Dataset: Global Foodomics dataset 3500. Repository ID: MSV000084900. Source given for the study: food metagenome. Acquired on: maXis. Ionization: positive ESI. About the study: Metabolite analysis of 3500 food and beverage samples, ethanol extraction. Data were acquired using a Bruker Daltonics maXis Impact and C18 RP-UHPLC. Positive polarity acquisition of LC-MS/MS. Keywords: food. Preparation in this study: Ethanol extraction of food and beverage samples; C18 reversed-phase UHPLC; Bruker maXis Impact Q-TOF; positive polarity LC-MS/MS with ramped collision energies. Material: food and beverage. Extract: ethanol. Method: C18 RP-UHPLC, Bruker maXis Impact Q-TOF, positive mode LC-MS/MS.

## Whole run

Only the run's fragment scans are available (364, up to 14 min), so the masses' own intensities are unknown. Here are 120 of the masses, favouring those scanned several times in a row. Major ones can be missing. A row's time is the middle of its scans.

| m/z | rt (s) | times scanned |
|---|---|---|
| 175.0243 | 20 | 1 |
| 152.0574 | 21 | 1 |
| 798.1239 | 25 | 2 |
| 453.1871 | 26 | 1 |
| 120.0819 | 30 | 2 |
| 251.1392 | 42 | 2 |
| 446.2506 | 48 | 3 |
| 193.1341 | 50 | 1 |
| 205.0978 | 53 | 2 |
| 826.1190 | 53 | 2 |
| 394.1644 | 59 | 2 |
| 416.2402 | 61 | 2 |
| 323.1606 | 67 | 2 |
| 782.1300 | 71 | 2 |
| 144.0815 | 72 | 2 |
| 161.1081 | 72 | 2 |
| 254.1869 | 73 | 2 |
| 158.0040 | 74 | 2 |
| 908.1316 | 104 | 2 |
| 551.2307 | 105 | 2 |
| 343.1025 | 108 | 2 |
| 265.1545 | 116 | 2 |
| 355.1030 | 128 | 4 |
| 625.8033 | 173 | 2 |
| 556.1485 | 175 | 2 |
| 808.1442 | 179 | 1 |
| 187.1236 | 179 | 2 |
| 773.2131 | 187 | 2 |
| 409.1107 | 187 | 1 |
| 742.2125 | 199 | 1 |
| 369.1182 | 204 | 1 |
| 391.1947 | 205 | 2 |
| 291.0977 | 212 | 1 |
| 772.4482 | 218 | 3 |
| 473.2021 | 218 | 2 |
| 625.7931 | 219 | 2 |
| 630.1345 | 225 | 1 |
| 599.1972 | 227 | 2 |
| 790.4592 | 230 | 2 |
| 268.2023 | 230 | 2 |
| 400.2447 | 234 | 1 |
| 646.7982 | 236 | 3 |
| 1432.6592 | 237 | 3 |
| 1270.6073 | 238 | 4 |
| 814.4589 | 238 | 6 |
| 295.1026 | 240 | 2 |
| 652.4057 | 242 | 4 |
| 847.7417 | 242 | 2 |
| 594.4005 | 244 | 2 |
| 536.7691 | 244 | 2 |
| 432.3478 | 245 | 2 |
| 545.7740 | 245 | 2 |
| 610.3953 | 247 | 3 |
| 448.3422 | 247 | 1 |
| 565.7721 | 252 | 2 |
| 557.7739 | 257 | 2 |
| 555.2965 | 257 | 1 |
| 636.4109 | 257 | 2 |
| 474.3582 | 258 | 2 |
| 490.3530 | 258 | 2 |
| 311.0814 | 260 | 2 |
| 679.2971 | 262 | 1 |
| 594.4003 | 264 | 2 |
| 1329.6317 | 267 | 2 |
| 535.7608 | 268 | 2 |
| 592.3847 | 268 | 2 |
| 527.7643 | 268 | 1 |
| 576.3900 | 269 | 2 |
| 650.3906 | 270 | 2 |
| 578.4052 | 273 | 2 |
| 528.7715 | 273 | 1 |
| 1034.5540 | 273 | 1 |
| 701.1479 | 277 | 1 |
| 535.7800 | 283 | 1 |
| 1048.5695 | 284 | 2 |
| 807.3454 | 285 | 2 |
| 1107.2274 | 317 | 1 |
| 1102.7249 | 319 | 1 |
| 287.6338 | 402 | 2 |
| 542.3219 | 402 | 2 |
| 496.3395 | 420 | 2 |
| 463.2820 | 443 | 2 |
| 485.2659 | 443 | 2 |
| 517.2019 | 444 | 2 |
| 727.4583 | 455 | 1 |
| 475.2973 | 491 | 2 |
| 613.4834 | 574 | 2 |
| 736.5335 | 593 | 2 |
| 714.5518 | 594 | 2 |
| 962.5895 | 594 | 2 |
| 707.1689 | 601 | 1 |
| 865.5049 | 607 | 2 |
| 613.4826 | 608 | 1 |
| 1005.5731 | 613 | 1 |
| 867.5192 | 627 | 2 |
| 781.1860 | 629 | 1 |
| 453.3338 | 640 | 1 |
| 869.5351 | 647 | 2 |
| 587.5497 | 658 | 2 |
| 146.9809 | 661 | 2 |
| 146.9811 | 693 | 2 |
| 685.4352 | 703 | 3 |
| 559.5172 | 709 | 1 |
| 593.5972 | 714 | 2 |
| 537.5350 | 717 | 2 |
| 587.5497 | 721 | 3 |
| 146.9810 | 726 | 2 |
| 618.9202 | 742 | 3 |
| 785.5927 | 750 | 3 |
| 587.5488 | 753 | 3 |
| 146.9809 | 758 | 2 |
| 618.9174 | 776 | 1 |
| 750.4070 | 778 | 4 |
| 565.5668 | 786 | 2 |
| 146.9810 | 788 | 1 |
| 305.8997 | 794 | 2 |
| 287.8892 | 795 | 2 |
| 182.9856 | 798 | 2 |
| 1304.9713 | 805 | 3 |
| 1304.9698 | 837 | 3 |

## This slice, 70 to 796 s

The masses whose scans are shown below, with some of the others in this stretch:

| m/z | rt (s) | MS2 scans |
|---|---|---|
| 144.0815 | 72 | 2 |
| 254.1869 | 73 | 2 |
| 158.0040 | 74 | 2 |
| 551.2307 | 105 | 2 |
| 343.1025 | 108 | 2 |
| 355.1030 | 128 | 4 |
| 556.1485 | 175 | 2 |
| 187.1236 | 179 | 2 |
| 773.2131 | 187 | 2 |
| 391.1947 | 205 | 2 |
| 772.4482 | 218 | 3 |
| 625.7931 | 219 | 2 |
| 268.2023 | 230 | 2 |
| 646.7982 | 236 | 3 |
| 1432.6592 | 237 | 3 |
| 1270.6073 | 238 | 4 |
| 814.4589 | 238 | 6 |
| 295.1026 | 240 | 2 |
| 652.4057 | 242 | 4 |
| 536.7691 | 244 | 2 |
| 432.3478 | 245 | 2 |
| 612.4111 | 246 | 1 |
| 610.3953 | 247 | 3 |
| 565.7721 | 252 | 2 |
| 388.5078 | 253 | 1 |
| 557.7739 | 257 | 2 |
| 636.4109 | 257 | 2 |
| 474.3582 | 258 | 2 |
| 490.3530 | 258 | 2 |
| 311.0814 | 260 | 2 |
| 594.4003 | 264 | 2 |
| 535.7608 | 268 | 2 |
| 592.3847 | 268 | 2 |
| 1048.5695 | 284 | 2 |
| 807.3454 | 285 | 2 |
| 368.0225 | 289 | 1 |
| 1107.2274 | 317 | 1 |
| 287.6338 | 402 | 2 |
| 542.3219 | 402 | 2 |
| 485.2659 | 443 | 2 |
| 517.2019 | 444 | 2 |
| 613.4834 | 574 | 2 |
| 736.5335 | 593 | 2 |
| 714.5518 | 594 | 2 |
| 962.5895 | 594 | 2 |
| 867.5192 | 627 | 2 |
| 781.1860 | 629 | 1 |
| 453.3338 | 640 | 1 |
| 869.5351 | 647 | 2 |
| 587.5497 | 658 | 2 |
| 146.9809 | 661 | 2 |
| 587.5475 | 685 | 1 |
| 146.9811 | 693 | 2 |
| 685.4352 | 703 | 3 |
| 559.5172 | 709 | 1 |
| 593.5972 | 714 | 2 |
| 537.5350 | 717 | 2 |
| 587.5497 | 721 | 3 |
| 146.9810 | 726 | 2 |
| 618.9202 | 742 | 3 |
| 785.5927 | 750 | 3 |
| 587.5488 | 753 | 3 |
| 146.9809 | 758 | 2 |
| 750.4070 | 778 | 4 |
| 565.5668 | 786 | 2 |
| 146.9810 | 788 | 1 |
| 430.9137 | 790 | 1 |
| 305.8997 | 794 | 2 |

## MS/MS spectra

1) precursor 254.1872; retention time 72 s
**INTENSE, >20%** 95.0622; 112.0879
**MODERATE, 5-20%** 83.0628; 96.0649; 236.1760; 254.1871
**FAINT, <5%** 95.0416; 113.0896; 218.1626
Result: Composition C13H24N3O2+; not identified further. This scan alone may not settle the call. Some main peaks are unassigned, so the spectrum may be mixed.

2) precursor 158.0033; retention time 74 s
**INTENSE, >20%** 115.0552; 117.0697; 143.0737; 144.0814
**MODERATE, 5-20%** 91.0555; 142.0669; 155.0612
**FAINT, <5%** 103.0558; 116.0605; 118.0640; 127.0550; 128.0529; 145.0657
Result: Formula: undetermined. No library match.

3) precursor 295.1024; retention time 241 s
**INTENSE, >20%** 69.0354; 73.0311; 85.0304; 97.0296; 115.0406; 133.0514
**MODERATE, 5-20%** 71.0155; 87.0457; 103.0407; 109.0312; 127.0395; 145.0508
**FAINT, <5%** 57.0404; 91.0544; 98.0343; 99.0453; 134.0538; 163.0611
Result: Low-mass fragments fit 115.0406 C5H7O3+, 97.0296 C5H5O2+. Formula: undetermined. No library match.

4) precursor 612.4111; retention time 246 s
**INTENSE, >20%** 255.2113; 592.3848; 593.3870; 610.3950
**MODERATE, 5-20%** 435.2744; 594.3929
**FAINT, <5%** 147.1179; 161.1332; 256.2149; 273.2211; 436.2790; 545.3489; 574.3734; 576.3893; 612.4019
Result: Best ion formula, uncertain: C33H58NO9+.

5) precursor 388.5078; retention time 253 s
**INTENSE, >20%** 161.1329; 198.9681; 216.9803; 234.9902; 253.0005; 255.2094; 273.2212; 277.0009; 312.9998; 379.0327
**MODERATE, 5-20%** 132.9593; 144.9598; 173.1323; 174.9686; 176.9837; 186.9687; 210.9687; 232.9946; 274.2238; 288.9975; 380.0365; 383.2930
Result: Low-mass fragments fit 161.1329 C12H17+. Formula: undetermined. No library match.

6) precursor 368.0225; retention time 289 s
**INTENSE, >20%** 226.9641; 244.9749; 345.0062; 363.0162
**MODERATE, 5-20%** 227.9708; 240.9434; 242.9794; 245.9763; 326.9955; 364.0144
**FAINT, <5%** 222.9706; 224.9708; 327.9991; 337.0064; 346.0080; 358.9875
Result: Reads as inorganic or metal-containing ion. Confidence 0.80.

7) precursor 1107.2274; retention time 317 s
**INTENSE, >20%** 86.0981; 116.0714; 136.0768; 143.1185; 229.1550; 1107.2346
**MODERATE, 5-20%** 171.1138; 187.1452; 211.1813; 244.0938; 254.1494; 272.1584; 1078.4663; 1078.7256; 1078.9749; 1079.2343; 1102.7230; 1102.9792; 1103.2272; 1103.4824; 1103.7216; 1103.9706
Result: Mass differences fit CO to 1079.2343. Low-mass fragments fit 136.0768 C8H10NO+, 116.0714 C5H10NO2+. Often a marker: 136.0768 (tyrosine immonium); isomers are possible. Formula: undetermined. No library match.

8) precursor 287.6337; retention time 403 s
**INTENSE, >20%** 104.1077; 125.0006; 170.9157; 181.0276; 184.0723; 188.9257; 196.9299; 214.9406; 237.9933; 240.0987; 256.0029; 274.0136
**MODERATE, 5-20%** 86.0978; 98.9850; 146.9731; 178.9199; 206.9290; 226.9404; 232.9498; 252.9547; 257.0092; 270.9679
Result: Low-mass fragments fit 86.0978 C5H12N+. Formula: undetermined. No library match.

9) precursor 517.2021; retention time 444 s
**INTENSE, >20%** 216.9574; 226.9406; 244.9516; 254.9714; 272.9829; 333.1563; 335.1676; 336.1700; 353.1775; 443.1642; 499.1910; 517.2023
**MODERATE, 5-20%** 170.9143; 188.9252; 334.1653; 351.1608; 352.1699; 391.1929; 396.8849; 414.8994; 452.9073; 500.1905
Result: Mass differences fit H2O to 499.1910. Ranked ion formulas (unconfirmed): C26H33N2O7S+ 0.16. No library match.

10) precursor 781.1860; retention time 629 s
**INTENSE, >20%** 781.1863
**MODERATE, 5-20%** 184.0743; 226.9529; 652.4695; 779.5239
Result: Reads as siloxane background ion. This scan alone may not settle the call. Confidence 0.93.

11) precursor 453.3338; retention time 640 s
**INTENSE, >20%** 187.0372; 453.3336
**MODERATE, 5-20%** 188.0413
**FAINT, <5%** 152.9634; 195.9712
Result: Best ion formula, uncertain: C28H46NaO3+. This ion alone may not settle the call. Confidence 0.63.
Fragment ions:
  187.0372 C9H8NaO3+
  453.3336 C28H46NaO3+ precursor

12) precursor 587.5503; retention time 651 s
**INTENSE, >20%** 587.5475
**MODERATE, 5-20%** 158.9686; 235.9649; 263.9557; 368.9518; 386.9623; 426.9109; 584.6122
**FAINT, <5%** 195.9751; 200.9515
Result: Reads as inorganic or metal-containing ion. Confidence 0.80.

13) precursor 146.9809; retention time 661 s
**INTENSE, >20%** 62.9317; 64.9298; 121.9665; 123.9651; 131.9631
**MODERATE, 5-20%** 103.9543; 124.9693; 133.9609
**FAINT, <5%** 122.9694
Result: Reads as inorganic or metal-containing ion. Confidence 0.80.

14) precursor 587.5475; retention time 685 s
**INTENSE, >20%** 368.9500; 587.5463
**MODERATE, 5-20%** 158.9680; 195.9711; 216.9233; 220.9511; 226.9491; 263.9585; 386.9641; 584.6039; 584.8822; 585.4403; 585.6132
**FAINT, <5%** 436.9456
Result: Reads as inorganic or metal-containing ion. Confidence 0.80.

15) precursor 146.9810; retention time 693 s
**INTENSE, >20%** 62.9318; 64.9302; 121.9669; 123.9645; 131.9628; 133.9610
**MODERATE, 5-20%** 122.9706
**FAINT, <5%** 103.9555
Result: Reads as inorganic or metal-containing ion. Confidence 0.80.

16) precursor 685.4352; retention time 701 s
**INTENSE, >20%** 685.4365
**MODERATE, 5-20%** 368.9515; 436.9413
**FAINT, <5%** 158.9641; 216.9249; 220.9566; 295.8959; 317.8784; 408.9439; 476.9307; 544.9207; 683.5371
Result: Best ion formula, uncertain: C42H63NaO4P+. This ion alone may not settle the call.

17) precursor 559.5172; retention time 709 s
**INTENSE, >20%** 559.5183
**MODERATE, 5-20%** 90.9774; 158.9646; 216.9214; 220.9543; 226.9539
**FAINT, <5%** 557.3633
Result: Reads as inorganic or metal-containing ion. Confidence 0.80.

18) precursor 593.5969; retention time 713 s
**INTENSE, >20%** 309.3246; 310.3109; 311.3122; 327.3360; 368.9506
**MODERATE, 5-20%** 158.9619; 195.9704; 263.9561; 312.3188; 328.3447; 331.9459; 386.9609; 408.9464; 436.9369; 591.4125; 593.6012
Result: Likely CCCCCCCCCCCCCCCCCC(=O)NCCNC(=O)CCCCCCCCCCCCCCCCC or a close isomer (C38H76N2O2, [M+H]+).

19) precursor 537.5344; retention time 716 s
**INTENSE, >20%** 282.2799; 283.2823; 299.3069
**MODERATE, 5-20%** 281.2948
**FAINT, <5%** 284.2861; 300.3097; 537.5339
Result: [M+H]+ of C34H68N2O2; a weak lead is N-[2-(hexadecanoylamino)ethyl]hexadecanamide, CCCCCCCCCCCCCCCC(=O)NCCNC(=O)CCCCCCCCCCCCCCC or something close to it. Confidence 0.68. Likely class: Fatty Acyls.
Fragment ions:
  281.2948 C18H37N2+
  282.2799 C18H36NO+
  299.3069 C18H39N2O+
  537.5339 C34H69N2O2+ precursor

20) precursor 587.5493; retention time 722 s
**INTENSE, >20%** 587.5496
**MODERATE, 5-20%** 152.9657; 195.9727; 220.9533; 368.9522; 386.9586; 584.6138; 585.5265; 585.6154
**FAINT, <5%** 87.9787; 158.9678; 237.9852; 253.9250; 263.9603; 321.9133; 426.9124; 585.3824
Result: Best ion formula, uncertain: C36H72N2NaO2+. This ion alone may not settle the call.

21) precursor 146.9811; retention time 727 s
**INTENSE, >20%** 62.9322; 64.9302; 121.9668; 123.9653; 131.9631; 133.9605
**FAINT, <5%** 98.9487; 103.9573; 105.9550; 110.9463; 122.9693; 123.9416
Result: Reads as inorganic or metal-containing ion. Confidence 0.80.

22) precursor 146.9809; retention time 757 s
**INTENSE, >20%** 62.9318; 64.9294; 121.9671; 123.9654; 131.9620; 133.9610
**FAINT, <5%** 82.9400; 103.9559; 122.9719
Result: Reads as inorganic or metal-containing ion. Confidence 0.80.

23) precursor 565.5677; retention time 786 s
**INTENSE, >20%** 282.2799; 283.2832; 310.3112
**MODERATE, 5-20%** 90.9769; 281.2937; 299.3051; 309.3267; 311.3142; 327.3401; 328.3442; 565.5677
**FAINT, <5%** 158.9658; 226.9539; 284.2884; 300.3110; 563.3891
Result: Best ion formula, uncertain: C36H73N2O2+. The call may need more than this one scan. Confidence 0.83.
Fragment ions:
  282.2799 C18H36NO+
  309.3267 C20H41N2+
  310.3112 C20H40NO+
  327.3401 C20H43N2O+
  565.5677 C36H73N2O2+ precursor
Candidates for C36H72N2O2 [M+H]+, with the chance of each:
  0.11 N-[2-(hexadecanoylamino)ethyl]octadecanamide, CCCCCCCCCCCCCCCCCC(=O)NCCNC(=O)CCCCCCCCCCCCCCC
  0.05 CCCCCCCCCCCCCCCC(=O)NCCN(CC)C(=O)CCCCCCCCCCCCCCC (in silico)
  0.84 not listed

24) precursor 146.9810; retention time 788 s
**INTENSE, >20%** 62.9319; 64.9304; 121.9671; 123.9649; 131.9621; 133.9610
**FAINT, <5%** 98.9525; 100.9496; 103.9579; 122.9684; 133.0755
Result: Reads as inorganic or metal-containing ion. Confidence 0.80.

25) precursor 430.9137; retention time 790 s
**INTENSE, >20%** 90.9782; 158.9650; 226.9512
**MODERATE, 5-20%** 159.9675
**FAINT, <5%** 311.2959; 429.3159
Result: Reads as salt cluster ion. Confidence 0.80.

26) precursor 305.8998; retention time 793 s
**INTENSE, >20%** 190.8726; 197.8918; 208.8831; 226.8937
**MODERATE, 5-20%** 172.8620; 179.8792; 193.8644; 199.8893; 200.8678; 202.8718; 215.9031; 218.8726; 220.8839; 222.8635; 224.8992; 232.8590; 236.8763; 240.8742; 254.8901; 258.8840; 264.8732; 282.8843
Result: Reads as inorganic or metal-containing ion. Confidence 0.80.

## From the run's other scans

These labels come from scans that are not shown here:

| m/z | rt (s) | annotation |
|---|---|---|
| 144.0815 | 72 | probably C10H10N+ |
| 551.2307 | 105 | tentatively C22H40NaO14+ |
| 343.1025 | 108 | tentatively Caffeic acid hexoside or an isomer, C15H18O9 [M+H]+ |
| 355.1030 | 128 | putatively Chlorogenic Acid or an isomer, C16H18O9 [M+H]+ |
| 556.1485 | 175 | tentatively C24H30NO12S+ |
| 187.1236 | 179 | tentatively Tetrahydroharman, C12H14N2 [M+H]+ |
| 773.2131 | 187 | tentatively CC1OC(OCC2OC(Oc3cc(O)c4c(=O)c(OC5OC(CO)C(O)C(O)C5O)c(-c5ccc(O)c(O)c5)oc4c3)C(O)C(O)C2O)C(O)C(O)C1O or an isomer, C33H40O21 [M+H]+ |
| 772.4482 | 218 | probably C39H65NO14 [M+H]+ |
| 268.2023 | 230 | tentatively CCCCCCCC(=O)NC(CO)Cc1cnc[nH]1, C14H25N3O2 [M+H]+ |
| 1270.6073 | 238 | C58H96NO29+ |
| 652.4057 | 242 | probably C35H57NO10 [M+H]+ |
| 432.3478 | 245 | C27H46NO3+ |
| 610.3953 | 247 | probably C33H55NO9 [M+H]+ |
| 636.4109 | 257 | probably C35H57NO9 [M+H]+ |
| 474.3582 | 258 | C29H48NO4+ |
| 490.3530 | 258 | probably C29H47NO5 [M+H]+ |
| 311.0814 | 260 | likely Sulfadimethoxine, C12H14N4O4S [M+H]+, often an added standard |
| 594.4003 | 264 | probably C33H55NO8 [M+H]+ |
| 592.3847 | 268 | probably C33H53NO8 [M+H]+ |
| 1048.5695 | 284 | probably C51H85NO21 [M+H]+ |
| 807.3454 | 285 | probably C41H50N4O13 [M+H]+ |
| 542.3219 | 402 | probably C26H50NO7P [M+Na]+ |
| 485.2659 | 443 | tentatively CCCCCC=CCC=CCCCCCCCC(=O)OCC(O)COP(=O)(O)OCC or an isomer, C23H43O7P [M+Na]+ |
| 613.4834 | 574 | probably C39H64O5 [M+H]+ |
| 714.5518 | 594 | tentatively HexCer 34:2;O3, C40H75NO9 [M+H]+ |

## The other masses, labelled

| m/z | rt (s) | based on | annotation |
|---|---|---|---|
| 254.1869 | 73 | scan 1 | probably C13H24N3O2+ (the spectrum may be mixed) |
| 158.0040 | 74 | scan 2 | unknown |
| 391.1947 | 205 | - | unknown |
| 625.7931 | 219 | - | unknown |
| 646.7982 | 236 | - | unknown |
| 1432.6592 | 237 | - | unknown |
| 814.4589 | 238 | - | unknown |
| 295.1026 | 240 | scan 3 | unknown |
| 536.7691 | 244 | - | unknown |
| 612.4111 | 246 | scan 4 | tentatively C33H58NO9+ |
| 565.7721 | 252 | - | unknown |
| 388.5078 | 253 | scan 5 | unknown |
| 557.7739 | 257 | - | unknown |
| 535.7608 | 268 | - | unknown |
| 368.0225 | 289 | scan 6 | probably an inorganic or metal-containing ion |
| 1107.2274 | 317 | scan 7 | unknown |
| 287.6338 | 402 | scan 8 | unknown |
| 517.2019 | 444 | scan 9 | unknown |
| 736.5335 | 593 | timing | probably [M+Na]+ of the molecule that gives 714.5518 (tentatively HexCer 34:2;O3) |
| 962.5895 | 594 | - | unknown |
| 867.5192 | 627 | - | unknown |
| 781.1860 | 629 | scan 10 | probably a siloxane background ion |
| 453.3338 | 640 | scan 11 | tentatively C28H46NaO3+ |
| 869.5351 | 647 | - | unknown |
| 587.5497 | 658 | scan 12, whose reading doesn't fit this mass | unknown |
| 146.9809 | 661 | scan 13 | probably an inorganic or metal-containing ion |
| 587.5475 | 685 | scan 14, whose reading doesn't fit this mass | unknown |
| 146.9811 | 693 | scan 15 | probably an inorganic or metal-containing ion |
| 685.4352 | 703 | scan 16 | tentatively C42H63NaO4P+ |
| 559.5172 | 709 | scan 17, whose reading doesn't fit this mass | unknown |
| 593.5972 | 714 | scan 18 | likely CCCCCCCCCCCCCCCCCC(=O)NCCNC(=O)CCCCCCCCCCCCCCCCC or an isomer, C38H76N2O2 [M+H]+, usually a lab contaminant |
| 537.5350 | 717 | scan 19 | tentatively N-[2-(hexadecanoylamino)ethyl]hexadecanamide or an isomer, C34H68N2O2 [M+H]+, usually a lab contaminant |
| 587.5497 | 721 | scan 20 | tentatively C36H72N2NaO2+ |
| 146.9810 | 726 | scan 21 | probably an inorganic or metal-containing ion |
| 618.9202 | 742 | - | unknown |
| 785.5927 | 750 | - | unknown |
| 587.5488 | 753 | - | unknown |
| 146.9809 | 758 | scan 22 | probably an inorganic or metal-containing ion |
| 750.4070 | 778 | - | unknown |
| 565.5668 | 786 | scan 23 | tentatively C36H73N2O2+ |
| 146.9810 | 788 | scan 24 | probably an inorganic or metal-containing ion |
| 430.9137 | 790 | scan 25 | probably a salt cluster ion |
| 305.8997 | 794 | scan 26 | probably an inorganic or metal-containing ion |

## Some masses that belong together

- At 594 s, 2 masses probably come from one molecule, tentatively HexCer 34:2;O3 (C40H75NO9): 714.5518 [M+H]+ and 736.5335 [M+Na]+.